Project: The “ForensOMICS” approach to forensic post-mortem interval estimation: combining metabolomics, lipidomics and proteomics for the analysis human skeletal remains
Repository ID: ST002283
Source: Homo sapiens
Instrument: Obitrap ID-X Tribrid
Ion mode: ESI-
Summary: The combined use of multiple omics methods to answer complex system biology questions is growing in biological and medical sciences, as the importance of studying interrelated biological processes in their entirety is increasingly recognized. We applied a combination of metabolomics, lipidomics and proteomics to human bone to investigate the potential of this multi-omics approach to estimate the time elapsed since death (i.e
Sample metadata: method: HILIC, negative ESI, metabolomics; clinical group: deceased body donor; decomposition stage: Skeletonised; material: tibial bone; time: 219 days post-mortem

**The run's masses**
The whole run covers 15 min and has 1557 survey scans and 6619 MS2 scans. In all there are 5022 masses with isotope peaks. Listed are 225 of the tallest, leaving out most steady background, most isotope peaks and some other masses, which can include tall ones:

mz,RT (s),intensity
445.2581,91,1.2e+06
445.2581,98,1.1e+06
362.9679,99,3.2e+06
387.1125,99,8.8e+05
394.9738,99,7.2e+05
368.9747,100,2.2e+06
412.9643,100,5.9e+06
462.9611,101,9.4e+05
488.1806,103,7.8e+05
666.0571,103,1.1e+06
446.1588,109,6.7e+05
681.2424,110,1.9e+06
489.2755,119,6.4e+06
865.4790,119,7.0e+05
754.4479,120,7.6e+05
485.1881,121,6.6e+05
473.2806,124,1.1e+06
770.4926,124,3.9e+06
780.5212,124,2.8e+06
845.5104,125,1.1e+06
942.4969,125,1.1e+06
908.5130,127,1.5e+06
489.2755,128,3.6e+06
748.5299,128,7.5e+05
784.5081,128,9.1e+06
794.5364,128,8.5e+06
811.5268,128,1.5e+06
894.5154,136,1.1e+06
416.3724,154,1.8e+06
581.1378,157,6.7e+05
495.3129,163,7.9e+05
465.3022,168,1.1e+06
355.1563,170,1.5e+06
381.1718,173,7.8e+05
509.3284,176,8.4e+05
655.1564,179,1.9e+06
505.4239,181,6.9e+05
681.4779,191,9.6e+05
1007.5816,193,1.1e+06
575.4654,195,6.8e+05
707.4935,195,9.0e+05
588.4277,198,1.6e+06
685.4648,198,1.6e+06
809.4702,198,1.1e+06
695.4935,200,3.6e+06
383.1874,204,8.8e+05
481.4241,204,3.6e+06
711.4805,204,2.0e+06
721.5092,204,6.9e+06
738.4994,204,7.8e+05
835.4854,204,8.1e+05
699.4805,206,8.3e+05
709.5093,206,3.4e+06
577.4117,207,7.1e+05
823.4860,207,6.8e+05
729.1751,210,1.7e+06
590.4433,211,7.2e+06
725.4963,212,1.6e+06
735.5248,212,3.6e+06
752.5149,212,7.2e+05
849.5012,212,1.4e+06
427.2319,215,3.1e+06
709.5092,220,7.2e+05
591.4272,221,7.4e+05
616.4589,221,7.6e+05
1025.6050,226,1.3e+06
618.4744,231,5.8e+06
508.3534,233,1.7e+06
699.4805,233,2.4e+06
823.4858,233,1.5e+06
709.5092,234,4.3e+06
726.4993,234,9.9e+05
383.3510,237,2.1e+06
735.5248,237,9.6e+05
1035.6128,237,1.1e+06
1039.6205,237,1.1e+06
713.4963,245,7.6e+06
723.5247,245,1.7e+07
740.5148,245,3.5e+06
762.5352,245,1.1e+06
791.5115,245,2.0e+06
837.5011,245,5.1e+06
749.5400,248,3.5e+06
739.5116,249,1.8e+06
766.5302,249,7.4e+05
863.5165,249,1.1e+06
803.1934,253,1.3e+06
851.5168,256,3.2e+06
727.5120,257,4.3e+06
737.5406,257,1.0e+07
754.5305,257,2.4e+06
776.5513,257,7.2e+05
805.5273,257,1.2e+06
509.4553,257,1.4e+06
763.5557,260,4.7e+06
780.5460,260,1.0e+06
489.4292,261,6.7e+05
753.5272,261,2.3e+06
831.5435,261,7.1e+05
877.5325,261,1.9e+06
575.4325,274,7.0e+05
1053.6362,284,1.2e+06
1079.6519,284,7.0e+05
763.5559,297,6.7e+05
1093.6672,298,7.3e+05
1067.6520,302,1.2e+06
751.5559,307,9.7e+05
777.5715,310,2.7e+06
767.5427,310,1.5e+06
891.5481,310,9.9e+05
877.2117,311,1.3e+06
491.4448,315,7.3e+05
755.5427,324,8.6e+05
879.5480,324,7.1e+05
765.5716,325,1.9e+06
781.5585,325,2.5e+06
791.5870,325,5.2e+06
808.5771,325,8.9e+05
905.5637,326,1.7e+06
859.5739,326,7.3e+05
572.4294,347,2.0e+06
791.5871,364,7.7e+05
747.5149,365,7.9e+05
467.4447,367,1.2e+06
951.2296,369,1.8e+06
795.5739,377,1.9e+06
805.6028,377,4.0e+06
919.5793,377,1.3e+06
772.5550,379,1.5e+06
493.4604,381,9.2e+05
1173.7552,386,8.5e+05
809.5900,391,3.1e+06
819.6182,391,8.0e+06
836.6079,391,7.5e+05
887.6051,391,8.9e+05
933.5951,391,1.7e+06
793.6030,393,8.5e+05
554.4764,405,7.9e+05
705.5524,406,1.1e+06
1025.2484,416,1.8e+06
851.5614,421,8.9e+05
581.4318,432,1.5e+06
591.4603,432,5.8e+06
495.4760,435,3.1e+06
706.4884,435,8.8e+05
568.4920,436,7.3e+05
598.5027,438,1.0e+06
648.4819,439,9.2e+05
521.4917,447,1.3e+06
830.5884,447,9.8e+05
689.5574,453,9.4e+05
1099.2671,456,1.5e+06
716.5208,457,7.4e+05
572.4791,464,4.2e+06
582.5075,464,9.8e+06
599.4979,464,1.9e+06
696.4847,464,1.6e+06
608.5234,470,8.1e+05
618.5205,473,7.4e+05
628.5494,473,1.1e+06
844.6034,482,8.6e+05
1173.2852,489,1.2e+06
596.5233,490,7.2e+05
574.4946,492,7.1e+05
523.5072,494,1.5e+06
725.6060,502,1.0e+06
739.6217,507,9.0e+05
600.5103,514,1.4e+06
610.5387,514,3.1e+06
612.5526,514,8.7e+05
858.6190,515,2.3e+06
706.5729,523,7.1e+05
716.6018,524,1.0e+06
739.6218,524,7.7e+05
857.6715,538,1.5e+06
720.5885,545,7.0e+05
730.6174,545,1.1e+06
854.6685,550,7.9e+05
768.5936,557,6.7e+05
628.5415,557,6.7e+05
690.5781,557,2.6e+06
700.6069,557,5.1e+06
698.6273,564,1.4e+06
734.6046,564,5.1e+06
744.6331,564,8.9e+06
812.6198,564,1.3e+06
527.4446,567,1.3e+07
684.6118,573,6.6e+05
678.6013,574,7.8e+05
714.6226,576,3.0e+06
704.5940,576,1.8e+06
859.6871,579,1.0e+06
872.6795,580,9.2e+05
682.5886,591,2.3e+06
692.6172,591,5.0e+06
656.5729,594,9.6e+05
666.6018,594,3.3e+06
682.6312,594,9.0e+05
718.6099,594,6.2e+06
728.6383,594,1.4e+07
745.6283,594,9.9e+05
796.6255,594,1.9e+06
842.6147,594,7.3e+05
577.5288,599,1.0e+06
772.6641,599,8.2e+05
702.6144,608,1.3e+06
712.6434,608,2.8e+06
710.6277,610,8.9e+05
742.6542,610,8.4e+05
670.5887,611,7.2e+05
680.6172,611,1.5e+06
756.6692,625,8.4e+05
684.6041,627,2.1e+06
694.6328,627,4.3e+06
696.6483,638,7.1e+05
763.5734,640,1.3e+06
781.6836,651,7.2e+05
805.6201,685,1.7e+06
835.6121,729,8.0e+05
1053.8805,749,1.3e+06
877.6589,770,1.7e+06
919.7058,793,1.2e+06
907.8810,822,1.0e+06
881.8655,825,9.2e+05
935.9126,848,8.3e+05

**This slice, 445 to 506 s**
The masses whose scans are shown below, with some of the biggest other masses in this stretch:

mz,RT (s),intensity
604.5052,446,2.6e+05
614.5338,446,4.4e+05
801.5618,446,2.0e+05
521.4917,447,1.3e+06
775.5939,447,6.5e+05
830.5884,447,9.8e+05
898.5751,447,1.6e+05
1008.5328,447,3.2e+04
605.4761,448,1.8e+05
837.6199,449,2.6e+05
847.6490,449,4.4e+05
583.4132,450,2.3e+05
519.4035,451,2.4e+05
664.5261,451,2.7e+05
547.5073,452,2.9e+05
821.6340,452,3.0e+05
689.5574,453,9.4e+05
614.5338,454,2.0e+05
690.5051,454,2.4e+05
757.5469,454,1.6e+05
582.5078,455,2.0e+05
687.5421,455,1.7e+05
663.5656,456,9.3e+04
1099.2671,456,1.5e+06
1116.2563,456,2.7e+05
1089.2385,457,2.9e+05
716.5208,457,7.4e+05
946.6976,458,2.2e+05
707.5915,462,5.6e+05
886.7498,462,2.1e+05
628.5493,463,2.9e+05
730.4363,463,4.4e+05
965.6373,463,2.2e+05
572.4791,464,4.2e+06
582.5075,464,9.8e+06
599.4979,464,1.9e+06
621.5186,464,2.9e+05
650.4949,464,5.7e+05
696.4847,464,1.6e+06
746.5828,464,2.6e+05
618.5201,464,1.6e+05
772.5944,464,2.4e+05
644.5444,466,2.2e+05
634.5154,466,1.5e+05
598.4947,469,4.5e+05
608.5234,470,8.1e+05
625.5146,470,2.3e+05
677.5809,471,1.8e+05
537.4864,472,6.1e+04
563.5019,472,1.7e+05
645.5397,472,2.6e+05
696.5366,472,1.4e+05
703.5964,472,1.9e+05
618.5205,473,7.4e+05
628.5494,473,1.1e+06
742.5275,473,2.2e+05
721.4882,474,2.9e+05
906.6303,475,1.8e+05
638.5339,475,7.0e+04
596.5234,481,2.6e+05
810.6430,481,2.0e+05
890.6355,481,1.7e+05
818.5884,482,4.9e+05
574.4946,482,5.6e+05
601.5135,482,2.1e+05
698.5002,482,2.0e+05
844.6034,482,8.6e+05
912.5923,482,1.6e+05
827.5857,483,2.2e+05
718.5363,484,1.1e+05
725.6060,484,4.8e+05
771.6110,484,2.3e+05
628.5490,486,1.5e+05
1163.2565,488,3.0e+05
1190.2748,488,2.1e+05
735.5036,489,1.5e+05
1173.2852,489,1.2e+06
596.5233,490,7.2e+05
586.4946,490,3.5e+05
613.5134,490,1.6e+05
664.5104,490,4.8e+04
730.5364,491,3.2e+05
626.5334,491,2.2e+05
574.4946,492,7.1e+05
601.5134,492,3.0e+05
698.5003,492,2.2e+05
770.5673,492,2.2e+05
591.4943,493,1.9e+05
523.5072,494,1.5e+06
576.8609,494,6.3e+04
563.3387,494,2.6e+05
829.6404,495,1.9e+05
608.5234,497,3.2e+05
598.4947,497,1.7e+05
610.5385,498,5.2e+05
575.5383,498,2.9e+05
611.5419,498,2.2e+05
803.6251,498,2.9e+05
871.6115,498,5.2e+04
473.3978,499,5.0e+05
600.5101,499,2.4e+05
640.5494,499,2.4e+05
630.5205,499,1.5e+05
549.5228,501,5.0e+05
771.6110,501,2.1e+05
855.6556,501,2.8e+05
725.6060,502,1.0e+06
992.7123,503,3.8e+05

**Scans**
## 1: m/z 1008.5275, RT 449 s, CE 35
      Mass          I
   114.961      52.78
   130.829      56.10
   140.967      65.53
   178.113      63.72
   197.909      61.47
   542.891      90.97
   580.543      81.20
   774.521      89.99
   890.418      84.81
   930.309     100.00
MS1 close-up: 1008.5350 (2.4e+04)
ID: Ion formula probably C53H79NNaO16-. Another ion of the same compound would help confirm this. Much of the strong signal is not assigned to this ion.

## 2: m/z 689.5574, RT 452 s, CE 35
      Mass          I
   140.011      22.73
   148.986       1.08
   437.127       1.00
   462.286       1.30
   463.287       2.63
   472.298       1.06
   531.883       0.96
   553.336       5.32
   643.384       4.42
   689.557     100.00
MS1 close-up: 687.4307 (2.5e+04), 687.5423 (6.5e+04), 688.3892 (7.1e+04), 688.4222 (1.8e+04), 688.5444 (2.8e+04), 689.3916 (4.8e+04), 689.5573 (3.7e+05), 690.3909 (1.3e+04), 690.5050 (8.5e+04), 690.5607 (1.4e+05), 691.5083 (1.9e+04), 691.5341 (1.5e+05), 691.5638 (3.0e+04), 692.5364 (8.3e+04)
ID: Likely the lipid PE-Cer 36:0;O2 (C38H79N2O6P, [M-H]-).
Annotated peaks: 140.011 C2H7NO4P-; 689.557 C38H78N2O6P- precursor

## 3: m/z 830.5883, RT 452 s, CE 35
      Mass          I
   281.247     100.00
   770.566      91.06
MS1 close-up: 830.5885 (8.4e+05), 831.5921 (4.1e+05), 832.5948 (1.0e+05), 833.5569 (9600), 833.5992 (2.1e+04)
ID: Level 3: PC 18:1_18:1 | C44H84NO8P | [M+HCOO]-.
Annotated peaks: 281.247 C18H33O2-; 770.566 C43H81NO8P- (C2H4O2 lost)

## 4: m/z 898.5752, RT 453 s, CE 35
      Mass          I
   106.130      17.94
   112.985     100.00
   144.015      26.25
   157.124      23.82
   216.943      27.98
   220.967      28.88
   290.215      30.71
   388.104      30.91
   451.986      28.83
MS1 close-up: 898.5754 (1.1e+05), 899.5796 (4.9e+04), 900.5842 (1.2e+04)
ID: Appears at about the same time as scan 3, and together they fit one molecule, C44H84NO8P, as [M+HCOO]- there and [M+HCOO+HCOONa]- here. The ion is then C46H86NNaO12P-.
Annotated peaks: 112.985 C2H2NaO4-; 157.124 C9H17O2-

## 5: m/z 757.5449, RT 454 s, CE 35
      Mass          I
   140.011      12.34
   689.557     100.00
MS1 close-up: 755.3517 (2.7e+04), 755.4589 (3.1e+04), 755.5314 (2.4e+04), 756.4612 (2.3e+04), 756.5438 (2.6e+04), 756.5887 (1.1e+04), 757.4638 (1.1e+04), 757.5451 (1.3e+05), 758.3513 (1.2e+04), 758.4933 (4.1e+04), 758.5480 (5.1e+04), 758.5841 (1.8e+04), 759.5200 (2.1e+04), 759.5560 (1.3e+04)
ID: Appears at about the same time as scan 2, and the two masses fit one molecule, C38H79N2O6P, as [M-H]- there and [M-H+HCOONa]- here. Tentatively the lipid PE-Cer 36:0;O2 (C38H79N2O6P, [M-H+HCOONa]-). Another ion of the same compound would help confirm this.

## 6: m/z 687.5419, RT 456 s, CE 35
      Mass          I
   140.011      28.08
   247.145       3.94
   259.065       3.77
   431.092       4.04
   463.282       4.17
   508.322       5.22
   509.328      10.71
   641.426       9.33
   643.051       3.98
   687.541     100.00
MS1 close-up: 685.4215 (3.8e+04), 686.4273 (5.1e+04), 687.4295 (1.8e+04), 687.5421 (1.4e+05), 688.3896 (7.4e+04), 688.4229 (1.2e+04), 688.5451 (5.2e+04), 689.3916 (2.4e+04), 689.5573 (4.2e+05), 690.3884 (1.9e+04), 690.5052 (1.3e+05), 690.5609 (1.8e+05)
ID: C38H76N2O6P-; most likely C38H77N2O6P as [M-H]-. No structure assigned.

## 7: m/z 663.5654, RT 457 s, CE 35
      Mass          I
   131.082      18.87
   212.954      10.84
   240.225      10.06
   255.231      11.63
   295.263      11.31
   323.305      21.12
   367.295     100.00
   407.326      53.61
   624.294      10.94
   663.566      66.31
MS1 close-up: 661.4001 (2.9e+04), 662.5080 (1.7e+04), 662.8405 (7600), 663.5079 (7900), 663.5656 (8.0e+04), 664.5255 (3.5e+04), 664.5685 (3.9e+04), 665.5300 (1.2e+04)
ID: Ion formula probably C40H75N2O5-.
Annotated peaks: 131.082 C5H11N2O2-; 255.231 C16H31O2-; 295.263 C19H35O2-; 323.305 C20H39N2O-; 367.295 C21H39N2O3-; 407.326 C24H43N2O3-; 663.566 C40H75N2O5- precursor
Possible structures for C40H76N2O5 [M-H]- (probability): 0.46 CCCCCCCCCC=CCCCCCCCC(=O)OC(CCCCCCCC)CCCCCCC(=O)NC(CCCN)C(=O)O; 0.06 CCCCCCCCCCCCCC(CC(=O)NC(CCCN)C(=O)O)OC(=O)CCCCCCCCCC1CC1CCCCCC; 0.48 none of these

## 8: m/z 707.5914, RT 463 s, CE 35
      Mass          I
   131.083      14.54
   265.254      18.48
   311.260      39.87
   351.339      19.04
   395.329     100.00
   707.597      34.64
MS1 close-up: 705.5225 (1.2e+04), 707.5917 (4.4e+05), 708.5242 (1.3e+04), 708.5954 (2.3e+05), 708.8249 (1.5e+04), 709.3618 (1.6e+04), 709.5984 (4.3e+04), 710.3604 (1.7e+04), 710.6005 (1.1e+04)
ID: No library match. Formula candidates: C42H79N2O6- 0.14.

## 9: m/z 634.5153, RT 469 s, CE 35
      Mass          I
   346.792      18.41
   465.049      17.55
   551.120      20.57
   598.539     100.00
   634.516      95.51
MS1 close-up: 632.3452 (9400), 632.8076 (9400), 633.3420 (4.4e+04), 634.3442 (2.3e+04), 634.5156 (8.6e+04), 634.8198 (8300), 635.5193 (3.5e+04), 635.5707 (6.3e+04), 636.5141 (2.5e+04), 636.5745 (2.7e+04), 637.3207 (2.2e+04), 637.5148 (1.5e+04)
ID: Reads as inorganic or metal-containing ion.

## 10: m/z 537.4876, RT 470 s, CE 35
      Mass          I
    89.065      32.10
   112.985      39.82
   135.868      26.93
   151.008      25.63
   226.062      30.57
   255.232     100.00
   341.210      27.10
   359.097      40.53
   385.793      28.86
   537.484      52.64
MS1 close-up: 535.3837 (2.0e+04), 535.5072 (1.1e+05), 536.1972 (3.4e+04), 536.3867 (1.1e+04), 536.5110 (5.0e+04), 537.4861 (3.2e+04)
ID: Ion formula C34H65O4-; adduct and structure open. A better scan would help confirm this. Much of the strong signal is not assigned to this ion.

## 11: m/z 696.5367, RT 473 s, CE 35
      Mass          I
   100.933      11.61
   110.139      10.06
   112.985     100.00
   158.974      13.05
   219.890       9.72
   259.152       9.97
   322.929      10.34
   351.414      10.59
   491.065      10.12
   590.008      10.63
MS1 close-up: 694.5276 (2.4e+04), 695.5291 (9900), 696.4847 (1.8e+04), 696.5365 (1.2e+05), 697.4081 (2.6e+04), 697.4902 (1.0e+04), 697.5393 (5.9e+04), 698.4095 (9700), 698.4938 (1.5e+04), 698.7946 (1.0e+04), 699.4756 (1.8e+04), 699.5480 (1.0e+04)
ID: Ion formula probably C38H75NNaO8-. Another ion of the same compound would help confirm this.
Annotated peaks: 112.985 C2H2NaO4-

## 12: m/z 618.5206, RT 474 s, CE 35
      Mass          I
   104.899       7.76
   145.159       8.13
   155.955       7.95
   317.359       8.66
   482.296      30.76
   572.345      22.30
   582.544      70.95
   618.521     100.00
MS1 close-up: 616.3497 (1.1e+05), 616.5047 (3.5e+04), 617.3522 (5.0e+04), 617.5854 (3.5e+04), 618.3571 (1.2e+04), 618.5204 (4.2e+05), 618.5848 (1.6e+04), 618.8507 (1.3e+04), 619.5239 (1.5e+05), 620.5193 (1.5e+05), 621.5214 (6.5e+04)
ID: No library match. Formula: undetermined. Precursor loses HCl to 582.544.

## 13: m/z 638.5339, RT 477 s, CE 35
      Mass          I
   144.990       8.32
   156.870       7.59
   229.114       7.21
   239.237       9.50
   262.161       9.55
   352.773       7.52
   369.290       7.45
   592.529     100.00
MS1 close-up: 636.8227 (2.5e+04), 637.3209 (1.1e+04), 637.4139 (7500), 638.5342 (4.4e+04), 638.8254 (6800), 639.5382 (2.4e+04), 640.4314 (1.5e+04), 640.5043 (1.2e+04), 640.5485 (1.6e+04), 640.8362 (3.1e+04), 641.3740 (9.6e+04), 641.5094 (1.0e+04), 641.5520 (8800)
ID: Ion formula probably C38H72NO6-.
Annotated peaks: 239.237 C16H31O-; 262.161 C19H20N-; 592.529 C37H70NO4- (CH2O2 lost)

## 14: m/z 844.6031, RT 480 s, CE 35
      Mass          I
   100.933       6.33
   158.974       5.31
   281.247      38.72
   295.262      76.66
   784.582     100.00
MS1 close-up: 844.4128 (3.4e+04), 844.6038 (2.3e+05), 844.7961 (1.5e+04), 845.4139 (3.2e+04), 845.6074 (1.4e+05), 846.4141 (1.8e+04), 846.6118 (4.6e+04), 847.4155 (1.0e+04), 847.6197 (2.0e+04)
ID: phosphatidylcholine; PC 18:1_19:1; C45H86NO8P; [M+HCOO]-. Chain lengths come from the fragments; sn-positions and double-bond positions are open.
Annotated peaks: 281.247 C18H33O2-; 295.262 C19H35O2-; 784.582 C44H83NO8P- (C2H4O2 lost)

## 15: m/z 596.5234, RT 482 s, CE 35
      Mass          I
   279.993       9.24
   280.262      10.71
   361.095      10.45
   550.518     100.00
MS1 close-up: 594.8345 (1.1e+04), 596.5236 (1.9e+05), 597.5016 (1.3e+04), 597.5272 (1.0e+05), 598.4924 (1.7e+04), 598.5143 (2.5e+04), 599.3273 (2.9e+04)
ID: Ion formula C36H70NO5-; adduct and structure open.
Annotated peaks: 280.262 C18H34NO-; 550.518 C35H68NO3- (CH2O2 lost)

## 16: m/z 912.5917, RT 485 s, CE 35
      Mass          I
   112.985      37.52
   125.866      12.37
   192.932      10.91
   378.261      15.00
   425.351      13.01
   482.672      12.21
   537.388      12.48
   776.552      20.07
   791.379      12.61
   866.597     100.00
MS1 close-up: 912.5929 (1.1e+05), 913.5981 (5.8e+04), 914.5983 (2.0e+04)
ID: Elutes with scan 14, and the two masses fit one molecule, C45H86NO8P, as [M+HCOO]- there and [M+HCOO+HCOONa]- here. So this ion is probably C47H88NNaO12P-.

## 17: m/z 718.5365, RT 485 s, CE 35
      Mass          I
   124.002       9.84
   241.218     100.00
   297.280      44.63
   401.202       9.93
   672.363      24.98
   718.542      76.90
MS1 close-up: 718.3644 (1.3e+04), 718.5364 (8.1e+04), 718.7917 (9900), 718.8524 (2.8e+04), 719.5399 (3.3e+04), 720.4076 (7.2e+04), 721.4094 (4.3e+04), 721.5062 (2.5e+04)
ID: Likely the lipid PE 34:0 (C39H78NO8P, [M-H]-).
Annotated peaks: 241.218 C15H29O2-; 297.280 C19H37O2-; 718.542 C39H77NO8P- precursor

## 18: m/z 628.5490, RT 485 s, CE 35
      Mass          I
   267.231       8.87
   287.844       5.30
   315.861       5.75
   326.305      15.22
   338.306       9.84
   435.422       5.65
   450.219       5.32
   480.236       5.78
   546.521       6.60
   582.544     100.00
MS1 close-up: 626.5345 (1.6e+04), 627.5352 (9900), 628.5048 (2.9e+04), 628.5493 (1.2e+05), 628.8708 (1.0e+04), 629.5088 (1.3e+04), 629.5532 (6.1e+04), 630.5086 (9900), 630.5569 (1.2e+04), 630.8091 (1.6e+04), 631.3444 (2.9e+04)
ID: Ion formula C37H74NO6-; adduct and structure open.
Annotated peaks: 267.231 C17H31O2-; 326.305 C20H40NO2-; 338.306 C21H40NO2-; 435.422 C29H55O2-; 546.521 C36H68NO2-; 582.544 C36H72NO4- (CH2O2 lost)

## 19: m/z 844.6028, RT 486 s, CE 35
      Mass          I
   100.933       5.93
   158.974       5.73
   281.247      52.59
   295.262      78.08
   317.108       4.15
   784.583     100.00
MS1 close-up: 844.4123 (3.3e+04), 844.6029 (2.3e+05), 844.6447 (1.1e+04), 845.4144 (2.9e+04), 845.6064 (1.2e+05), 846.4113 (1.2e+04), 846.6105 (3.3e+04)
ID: Level 3: PC 18:1_19:1 | C45H86NO8P | [M+HCOO]-.
Annotated peaks: 281.247 C18H33O2-; 295.262 C19H35O2-; 784.583 C44H83NO8P- (C2H4O2 lost)

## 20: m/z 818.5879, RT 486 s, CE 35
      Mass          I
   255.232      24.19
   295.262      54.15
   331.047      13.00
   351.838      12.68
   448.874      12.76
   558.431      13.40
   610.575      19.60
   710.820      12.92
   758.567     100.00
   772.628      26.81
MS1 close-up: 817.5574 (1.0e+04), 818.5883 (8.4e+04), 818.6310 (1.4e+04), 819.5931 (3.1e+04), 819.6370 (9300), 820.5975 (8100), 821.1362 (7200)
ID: Lipid: PC 16:0_19:1 (C43H84NO8P, [M+HCOO]-).
Annotated peaks: 255.232 C16H31O2-; 295.262 C19H35O2-; 610.575 C38H76NO4-; 758.567 C42H81NO8P- (C2H4O2 lost)

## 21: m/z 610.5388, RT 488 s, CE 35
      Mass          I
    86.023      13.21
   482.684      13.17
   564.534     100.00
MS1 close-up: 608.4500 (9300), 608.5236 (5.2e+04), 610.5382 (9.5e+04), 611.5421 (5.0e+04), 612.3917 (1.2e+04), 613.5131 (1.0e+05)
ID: Ion formula probably C37H72NO5-.
Annotated peaks: 86.023 C3H4NO2-; 564.534 C36H70NO3- (CH2O2 lost)

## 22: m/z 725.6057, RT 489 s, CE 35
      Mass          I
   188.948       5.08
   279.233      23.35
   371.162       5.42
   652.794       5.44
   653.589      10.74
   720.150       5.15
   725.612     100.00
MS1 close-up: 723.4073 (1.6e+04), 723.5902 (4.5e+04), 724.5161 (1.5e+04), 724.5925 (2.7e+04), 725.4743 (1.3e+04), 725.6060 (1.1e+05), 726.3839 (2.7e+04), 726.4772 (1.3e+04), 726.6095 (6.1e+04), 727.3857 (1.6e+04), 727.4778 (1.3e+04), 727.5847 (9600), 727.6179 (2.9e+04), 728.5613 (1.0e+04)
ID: Ion formula probably C47H81O5-.
Annotated peaks: 279.233 C18H31O2-; 653.589 C44H77O3- (C3H4O2 lost); 725.612 C47H81O5- precursor

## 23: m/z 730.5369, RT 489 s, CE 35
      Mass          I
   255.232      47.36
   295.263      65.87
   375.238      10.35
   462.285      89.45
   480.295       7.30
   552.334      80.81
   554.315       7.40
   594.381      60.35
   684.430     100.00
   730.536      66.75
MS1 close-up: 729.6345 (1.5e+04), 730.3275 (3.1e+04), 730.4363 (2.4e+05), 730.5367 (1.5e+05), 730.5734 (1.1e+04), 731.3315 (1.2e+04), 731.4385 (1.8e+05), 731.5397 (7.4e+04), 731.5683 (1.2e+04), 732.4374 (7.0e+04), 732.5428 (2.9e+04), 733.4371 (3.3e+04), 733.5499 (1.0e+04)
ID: Ion formula probably C40H77NO8P-. Much of the strong signal is not assigned to this ion. The spectrum may be mixed.

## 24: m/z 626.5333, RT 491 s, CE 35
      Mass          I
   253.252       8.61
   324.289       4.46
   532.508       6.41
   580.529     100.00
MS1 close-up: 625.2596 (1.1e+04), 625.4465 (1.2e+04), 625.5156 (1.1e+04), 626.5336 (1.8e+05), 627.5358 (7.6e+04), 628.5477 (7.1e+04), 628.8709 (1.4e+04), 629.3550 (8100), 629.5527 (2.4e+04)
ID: Ion formula C37H72NO6-; adduct and structure open.
Annotated peaks: 253.252 C17H33O-; 324.289 C20H38NO2-; 532.508 C35H66NO2- (C2H6O4 lost); 580.529 C36H70NO4- (CH2O2 lost)

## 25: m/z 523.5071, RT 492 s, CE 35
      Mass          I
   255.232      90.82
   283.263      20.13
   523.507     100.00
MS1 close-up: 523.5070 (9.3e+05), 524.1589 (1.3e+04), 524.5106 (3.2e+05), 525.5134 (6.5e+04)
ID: C34H67O3-; most likely C34H68O3 as [M-H]-. No structure assigned. Likely class: Fatty Acyls.
Annotated peaks: 255.232 C16H31O2-; 283.263 C18H35O2-; 523.507 C34H67O3- precursor
Possible structures for C34H68O3 [M-H]- (probability): 0.07 12-hydroxyoctadecyl hexadecanoate, CCCCCCCCCCCCCCCC(=O)OCCCCCCCCCCCC(O)CCCCCC; 0.06 7-hydroxyoctadecyl hexadecanoate, CCCCCCCCCCCCCCCC(=O)OCCCCCCC(O)CCCCCCCCCCC; 0.87 none of these

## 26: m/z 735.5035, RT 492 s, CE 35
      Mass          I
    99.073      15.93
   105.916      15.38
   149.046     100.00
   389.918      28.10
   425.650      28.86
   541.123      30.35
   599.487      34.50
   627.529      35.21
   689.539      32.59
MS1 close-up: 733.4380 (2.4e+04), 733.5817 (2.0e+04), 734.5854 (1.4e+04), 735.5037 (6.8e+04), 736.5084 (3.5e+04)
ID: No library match. Formula candidates: C42H71O10- 0.13.

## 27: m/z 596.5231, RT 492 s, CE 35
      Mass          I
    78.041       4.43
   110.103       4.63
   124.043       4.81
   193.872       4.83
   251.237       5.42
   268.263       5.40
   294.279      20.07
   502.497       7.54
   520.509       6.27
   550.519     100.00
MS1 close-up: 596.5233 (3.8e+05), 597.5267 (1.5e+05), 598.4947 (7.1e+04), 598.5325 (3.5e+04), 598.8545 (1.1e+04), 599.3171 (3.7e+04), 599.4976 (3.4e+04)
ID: Level 3: C35H69NO3 | [M+HCOO]- | Cer 35:1;O2 or isomer.
Annotated peaks: 251.237 C17H31O-; 268.263 C17H34NO-; 294.279 C19H36NO-; 502.497 C34H64NO- (C2H6O4 lost); 520.509 C34H66NO2- (C2H4O3 lost); 550.519 C35H68NO3- (CH2O2 lost)

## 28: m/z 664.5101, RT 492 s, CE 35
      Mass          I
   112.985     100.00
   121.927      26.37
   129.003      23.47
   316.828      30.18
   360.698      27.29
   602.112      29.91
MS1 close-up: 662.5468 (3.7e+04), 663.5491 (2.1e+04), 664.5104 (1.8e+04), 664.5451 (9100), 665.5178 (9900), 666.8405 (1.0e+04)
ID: Comes out with scan 27, and the two masses fit one molecule, C35H69NO3, as [M+HCOO]- there and [M+HCOO+HCOONa]- here. That would make the ion C37H71NNaO7-.
Annotated peaks: 112.985 C2H2NaO4-

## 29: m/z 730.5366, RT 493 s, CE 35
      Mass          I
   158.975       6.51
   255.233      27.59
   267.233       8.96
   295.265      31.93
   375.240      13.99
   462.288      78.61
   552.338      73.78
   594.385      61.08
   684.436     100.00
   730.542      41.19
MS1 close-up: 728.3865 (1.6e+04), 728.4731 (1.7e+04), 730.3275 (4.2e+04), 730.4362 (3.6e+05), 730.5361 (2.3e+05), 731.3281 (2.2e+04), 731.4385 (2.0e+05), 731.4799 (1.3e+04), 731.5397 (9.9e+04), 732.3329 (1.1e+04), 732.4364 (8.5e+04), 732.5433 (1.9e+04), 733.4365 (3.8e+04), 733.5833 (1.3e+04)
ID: Ion formula probably C40H77NO8P-. Much of the strong signal is not assigned to this ion. The spectrum may be mixed.

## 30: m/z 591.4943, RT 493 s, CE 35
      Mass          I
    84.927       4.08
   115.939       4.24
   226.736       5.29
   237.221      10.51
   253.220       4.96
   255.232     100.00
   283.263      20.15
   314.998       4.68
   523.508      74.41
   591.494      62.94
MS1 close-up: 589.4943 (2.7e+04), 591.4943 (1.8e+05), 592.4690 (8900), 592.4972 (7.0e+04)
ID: Appears at about the same time as scan 25, and the two masses fit one molecule, C34H68O3, as [M-H]- there and [M-H+HCOONa]- here. The ion is then C35H68NaO5-.
Annotated peaks: 255.232 C16H31O2-; 283.263 C18H35O2-; 523.508 C34H67O3- (CHNaO2 lost); 591.494 C35H68NaO5- precursor

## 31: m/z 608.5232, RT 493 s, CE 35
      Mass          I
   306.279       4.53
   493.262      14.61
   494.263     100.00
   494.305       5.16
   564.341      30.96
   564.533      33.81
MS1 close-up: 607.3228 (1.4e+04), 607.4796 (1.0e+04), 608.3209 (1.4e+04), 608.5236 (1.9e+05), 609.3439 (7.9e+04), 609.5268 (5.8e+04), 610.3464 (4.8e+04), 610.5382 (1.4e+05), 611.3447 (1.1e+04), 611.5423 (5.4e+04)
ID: Ion formula C37H70NO5-; adduct and structure open. A better scan would help confirm this. Much of the strong signal is not assigned to this ion.

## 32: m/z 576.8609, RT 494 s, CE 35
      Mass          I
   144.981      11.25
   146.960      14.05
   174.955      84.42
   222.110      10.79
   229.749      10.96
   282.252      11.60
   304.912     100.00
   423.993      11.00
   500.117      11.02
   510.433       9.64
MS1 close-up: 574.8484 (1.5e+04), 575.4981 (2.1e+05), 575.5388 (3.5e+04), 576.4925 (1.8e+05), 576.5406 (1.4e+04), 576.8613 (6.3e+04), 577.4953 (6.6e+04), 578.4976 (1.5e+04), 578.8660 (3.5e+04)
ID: Reads as inorganic or metal-containing ion. The spectrum may be mixed.

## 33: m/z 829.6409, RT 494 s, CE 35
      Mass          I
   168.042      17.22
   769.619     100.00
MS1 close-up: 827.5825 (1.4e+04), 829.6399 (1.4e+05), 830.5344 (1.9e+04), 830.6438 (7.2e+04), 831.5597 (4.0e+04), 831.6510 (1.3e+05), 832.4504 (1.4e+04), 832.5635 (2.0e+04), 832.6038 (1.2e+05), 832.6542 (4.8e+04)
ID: SM 40:2;O2, C45H89N2O6P, [M+HCOO]-; sphingomyelin by its class-specific fragments.
Annotated peaks: 168.042 C4H11NO4P-; 769.619 C44H86N2O6P- (C2H4O2 lost)

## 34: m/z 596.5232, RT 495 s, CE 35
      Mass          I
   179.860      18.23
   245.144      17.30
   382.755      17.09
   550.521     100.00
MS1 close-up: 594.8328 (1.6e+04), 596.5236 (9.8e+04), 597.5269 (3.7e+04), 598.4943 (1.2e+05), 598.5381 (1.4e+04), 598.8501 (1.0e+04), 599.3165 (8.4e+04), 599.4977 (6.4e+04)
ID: Ion formula probably C36H70NO5-.
Annotated peaks: 550.521 C35H68NO3- (CH2O2 lost)

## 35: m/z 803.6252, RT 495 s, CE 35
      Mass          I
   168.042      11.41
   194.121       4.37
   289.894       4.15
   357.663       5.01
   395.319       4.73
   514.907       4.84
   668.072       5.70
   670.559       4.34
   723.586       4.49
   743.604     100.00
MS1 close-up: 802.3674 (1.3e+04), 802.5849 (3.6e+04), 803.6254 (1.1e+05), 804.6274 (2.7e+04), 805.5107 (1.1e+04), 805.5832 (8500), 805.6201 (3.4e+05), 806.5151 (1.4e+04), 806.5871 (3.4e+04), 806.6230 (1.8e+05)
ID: [M+HCOO]- of SM 38:1;O2, C43H87N2O6P (rule-based lipid annotation). Sum composition; the individual chains are not resolved.
Annotated peaks: 168.042 C4H11NO4P-; 743.604 C42H84N2O6P- (C2H4O2 lost)

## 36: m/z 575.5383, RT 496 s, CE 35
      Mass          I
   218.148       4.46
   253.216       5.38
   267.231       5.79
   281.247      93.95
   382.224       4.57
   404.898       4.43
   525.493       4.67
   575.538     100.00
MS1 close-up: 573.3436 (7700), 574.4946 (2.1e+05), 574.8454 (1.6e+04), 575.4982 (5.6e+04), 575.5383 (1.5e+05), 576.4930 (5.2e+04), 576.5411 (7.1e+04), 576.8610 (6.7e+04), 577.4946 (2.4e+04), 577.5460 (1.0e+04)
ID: Ion formula probably C38H71O3-. A better scan would help confirm this.
Annotated peaks: 253.216 C16H29O2-; 267.231 C17H31O2-; 281.247 C18H33O2-; 575.538 C38H71O3- precursor
Possible structures for C38H72O3 [M-H]- (probability): 0.11 [(E)-20-hydroxyicos-8-enyl] (E)-octadec-9-enoate, CCCCCCCCC=CCCCCCCCC(=O)OCCCCCCCC=CCCCCCCCCCCCO; 0.07 2-[(Z)-octadec-9-enoxy]ethyl (Z)-octadec-9-enoate, CCCCCCCCC=CCCCCCCCCOCCOC(=O)CCCCCCCC=CCCCCCCCC; 0.04 CCCCCCC(O)CC=CCCCCCCCC(=O)OCC=C(C)CCCC(C)CCCC(C)CCCC(C)C; 0.04 [(Z)-octadec-9-enoyl] icosanoate, CCCCCCCCC=CCCCCCCCC(=O)OC(=O)CCCCCCCCCCCCCCCCCCC; 0.74 none of these

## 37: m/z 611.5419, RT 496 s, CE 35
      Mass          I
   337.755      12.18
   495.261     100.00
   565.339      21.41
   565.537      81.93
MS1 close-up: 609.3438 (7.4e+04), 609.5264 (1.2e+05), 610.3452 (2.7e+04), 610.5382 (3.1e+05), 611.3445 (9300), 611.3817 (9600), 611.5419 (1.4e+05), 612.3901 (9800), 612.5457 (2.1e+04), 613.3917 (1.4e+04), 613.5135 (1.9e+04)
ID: Ion formula probably C37H72NO5-. What was isolated is the M+1 isotope of that ion.

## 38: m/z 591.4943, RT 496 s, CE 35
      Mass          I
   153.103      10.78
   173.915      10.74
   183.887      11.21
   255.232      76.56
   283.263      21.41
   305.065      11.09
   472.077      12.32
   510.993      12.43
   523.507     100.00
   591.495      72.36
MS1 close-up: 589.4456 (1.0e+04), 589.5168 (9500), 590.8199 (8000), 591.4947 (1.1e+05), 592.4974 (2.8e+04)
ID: Appears at about the same time as scan 25, and together they fit one molecule, C34H68O3, as [M-H]- there and [M-H+HCOONa]- here. That would make the ion C35H68NaO5-.
Annotated peaks: 255.232 C16H31O2-; 283.263 C18H35O2-; 523.507 C34H67O3- (CHNaO2 lost); 591.495 C35H68NaO5- precursor

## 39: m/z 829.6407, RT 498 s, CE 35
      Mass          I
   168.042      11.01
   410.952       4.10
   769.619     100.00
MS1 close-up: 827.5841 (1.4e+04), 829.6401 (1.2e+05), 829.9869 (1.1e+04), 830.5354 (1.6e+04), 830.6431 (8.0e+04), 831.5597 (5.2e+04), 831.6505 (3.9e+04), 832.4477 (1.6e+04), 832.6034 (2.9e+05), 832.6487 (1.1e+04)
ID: [M+HCOO]- of SM 40:2;O2, C45H89N2O6P (rule-based lipid annotation).
Annotated peaks: 168.042 C4H11NO4P-; 769.619 C44H86N2O6P- (C2H4O2 lost)

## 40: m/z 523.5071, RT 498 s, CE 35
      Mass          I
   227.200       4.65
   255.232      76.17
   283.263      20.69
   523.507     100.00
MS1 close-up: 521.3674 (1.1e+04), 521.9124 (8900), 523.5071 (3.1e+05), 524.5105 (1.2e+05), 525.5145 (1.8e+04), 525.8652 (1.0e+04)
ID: C34H67O3-; most likely C34H68O3 as [M-H]-. No structure assigned.
Annotated peaks: 227.200 C14H27O2-; 255.232 C16H31O2-; 283.263 C18H35O2-; 523.507 C34H67O3- precursor
Possible structures for C34H68O3 [M-H]- (probability): 0.07 12-hydroxyoctadecyl hexadecanoate, CCCCCCCCCCCCCCCC(=O)OCCCCCCCCCCCC(O)CCCCCC; 0.06 7-hydroxyoctadecyl hexadecanoate, CCCCCCCCCCCCCCCC(=O)OCCCCCCC(O)CCCCCCCCCCC; 0.87 none of these

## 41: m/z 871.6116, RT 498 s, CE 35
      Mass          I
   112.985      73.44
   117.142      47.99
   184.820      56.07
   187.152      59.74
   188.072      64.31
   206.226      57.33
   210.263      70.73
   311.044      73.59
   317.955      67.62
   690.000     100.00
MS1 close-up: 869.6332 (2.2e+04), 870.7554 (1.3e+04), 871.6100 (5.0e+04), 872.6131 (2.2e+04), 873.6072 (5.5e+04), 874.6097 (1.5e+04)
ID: Comes out with scan 35, and together they fit one molecule, C43H87N2O6P, as [M+HCOO]- there and [M+HCOO+HCOONa]- here. The ion is then C45H89N2NaO10P-.

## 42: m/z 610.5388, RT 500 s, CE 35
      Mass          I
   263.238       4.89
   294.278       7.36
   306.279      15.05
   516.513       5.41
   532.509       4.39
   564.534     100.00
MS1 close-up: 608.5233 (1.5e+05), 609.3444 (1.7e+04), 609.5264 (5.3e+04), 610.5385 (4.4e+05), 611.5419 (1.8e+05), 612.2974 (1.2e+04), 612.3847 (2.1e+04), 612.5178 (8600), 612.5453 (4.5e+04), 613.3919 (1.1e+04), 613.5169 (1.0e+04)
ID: Ion formula C37H72NO5-; adduct and structure open.
Annotated peaks: 263.238 C18H31O-; 294.278 C19H36NO-; 306.279 C20H36NO-; 516.513 C35H66NO- (C2H6O4 lost); 532.509 C35H66NO2- (C2H6O3 lost); 564.534 C36H70NO3- (CH2O2 lost)

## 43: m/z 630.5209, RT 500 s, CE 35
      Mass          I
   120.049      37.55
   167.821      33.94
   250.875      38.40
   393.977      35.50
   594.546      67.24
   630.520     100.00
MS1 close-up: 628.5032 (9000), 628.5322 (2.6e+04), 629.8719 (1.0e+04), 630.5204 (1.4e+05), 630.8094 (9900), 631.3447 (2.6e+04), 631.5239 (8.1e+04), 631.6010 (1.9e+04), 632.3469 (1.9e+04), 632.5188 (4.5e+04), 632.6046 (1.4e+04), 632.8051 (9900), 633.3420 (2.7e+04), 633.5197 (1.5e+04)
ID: Reads as inorganic or metal-containing ion.

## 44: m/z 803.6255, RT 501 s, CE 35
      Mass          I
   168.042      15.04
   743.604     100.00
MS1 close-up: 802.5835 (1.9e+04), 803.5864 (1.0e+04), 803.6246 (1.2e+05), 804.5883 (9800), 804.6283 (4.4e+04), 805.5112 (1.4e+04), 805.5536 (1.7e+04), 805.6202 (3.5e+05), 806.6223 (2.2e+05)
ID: Lipid: SM 38:1;O2 (C43H87N2O6P, [M+HCOO]-).
Annotated peaks: 168.042 C4H11NO4P-; 743.604 C42H84N2O6P- (C2H4O2 lost)

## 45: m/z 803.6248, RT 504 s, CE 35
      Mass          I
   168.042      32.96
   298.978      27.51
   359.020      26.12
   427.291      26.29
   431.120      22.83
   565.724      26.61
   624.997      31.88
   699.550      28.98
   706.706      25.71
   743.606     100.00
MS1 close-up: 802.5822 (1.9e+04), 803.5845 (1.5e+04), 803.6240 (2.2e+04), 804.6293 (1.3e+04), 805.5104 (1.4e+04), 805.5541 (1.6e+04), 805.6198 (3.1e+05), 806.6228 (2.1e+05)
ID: SM 38:1;O2, C43H87N2O6P, [M+HCOO]-; sphingomyelin by its class-specific fragments. Sum composition; the individual chains are not resolved.
Annotated peaks: 168.042 C4H11NO4P-; 743.606 C42H84N2O6P- (C2H4O2 lost)

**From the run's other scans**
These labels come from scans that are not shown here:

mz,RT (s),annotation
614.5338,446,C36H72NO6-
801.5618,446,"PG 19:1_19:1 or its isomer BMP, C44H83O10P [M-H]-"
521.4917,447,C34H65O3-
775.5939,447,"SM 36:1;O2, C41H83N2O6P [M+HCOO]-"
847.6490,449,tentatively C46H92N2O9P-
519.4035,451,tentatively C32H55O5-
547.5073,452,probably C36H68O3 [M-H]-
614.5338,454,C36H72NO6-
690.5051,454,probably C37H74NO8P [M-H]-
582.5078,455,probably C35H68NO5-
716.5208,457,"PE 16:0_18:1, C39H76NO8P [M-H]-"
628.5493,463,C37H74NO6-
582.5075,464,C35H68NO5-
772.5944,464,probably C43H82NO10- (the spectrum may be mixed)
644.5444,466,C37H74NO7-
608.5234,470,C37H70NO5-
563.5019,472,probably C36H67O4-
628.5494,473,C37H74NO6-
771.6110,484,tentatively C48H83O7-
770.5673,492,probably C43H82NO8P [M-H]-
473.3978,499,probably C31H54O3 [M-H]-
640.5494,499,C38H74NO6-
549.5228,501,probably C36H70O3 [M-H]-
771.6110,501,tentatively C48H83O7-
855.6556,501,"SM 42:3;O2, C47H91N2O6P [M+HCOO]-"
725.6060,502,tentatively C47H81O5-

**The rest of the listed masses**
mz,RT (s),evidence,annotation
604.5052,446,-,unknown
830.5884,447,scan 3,"PC 18:1_18:1, C44H84NO8P [M+HCOO]-"
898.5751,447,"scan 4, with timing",probably [M+HCOO+HCOONa]- of the molecule that gives 830.5884 (PC 18:1_18:1)
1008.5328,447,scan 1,tentatively C53H79NNaO16- (the spectrum may be mixed)
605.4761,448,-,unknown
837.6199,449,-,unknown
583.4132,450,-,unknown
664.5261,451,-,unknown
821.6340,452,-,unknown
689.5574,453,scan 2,"likely PE-Cer 36:0;O2, C38H79N2O6P [M-H]-"
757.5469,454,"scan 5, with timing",probably [M-H+HCOONa]- of the molecule that gives 689.5574 (likely PE-Cer 36:0;O2)
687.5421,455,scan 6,probably C38H77N2O6P [M-H]-
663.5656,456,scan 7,tentatively C40H75N2O5-
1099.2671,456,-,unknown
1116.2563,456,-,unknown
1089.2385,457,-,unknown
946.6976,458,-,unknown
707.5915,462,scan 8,unknown
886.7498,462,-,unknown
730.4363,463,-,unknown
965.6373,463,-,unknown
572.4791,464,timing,probably [M+Cl]- of the molecule that gives 582.5075 (C34H67NO3)
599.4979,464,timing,probably [M+NO3]- of the molecule that gives 582.5075 (C34H67NO3)
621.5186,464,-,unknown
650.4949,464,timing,probably [M+HCOO+HCOONa]- of the molecule that gives 582.5075 (C34H67NO3)
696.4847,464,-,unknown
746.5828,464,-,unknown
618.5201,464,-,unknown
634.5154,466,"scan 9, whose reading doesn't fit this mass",unknown
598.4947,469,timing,probably [M+Cl]- of the molecule that gives 608.5234 (C36H69NO3)
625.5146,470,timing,probably [M+NO3]- of the molecule that gives 608.5234 (C36H69NO3)
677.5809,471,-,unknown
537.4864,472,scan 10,probably C34H65O4- (the spectrum may be mixed)
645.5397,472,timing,probably [M+NO3]- of the molecule that gives 628.5494 (C36H73NO4)
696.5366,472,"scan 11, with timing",probably [M+HCOO+HCOONa]- of the molecule that gives 628.5494 (C36H73NO4)
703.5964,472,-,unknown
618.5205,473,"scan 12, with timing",probably [M+Cl]- of the molecule that gives 628.5494 (C36H73NO4)
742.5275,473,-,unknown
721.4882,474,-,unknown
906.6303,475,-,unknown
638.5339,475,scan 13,tentatively C38H72NO6-
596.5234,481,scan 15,C36H70NO5-
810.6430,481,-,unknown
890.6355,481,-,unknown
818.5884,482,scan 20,"PC 16:0_19:1, C43H84NO8P [M+HCOO]-"
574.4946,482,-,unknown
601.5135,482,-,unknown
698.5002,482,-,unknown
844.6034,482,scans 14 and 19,"PC 18:1_19:1, C45H86NO8P [M+HCOO]-"
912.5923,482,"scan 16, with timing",probably [M+HCOO+HCOONa]- of the molecule that gives 844.6034 (PC 18:1_19:1)
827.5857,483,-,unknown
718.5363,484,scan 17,"likely PE 34:0, C39H78NO8P [M-H]-"
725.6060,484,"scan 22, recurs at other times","tentatively C47H81O5- (perhaps background, or a peak's tail)"
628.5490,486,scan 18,C37H74NO6-
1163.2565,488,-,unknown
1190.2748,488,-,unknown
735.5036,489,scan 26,unknown
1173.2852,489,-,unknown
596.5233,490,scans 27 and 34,"tentatively Cer 35:1;O2 or an isomer, C35H69NO3 [M+HCOO]-"
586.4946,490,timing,probably [M+Cl]- of the molecule that gives 596.5233 (tentatively Cer 35:1;O2 or an isomer)
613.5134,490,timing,probably [M+NO3]- of the molecule that gives 596.5233 (tentatively Cer 35:1;O2 or an isomer)
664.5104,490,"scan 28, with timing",probably [M+HCOO+HCOONa]- of the molecule that gives 596.5233 (tentatively Cer 35:1;O2 or an isomer)
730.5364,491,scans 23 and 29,tentatively C40H77NO8P- (the spectrum may be mixed)
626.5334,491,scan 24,C37H72NO6-
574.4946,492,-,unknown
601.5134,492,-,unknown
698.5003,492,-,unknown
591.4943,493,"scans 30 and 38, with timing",probably [M-H+HCOONa]- of the molecule that gives 523.5072 (C34H68O3)
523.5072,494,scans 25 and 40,probably C34H68O3 [M-H]-
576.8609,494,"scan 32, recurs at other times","probably an inorganic or metal-containing ion (perhaps background, or a peak's tail)"
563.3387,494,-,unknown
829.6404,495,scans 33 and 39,"SM 40:2;O2, C45H89N2O6P [M+HCOO]-"
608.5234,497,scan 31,probably C37H70NO5- (the spectrum may be mixed)
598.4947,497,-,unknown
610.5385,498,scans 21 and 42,tentatively C37H72NO5-
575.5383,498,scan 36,tentatively C38H71O3-
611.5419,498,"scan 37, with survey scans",probably an isotope peak of 610.5385
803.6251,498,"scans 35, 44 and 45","SM 38:1;O2, C43H87N2O6P [M+HCOO]-"
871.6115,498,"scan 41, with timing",probably [M+HCOO+HCOONa]- of the molecule that gives 803.6251 (SM 38:1;O2)
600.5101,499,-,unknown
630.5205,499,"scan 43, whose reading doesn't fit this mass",unknown
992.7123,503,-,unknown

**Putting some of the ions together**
- At 447 s, 2 masses probably come from one molecule, PC 18:1_18:1 (C44H84NO8P): 830.5884 [M+HCOO]- and 898.5751 [M+HCOO+HCOONa]-.
- At 453 s, 2 masses probably come from one molecule, likely PE-Cer 36:0;O2 (C38H79N2O6P): 689.5574 [M-H]- and 757.5469 [M-H+HCOONa]-.
- At 464 s, 4 masses probably come from one molecule, C34H67NO3: 582.5075 [M+HCOO]-, 572.4791 [M+Cl]-, 599.4979 [M+NO3]- and 650.4949 [M+HCOO+HCOONa]-.
- At 470 s, 3 masses probably come from one molecule, C36H69NO3: 608.5234 [M+HCOO]-, 598.4947 [M+Cl]- and 625.5146 [M+NO3]-.
- At 473 s, 4 masses probably come from one molecule, C36H73NO4: 628.5494 [M+HCOO]-, 618.5205 [M+Cl]-, 645.5397 [M+NO3]- and 696.5366 [M+HCOO+HCOONa]-.
- At 482 s, 2 masses probably come from one molecule, PC 18:1_19:1 (C45H86NO8P): 844.6034 [M+HCOO]- and 912.5923 [M+HCOO+HCOONa]-.
- At 490 s, 4 masses probably come from one molecule, tentatively Cer 35:1;O2 or an isomer (C35H69NO3): 596.5233 [M+HCOO]-, 586.4946 [M+Cl]-, 613.5134 [M+NO3]- and 664.5104 [M+HCOO+HCOONa]-.
- At 494 s, 2 masses probably come from one molecule, C34H68O3: 523.5072 [M-H]- and 591.4943 [M-H+HCOONa]-.
- At 498 s, 2 masses probably come from one molecule, SM 38:1;O2 (C43H87N2O6P): 803.6251 [M+HCOO]- and 871.6115 [M+HCOO+HCOONa]-.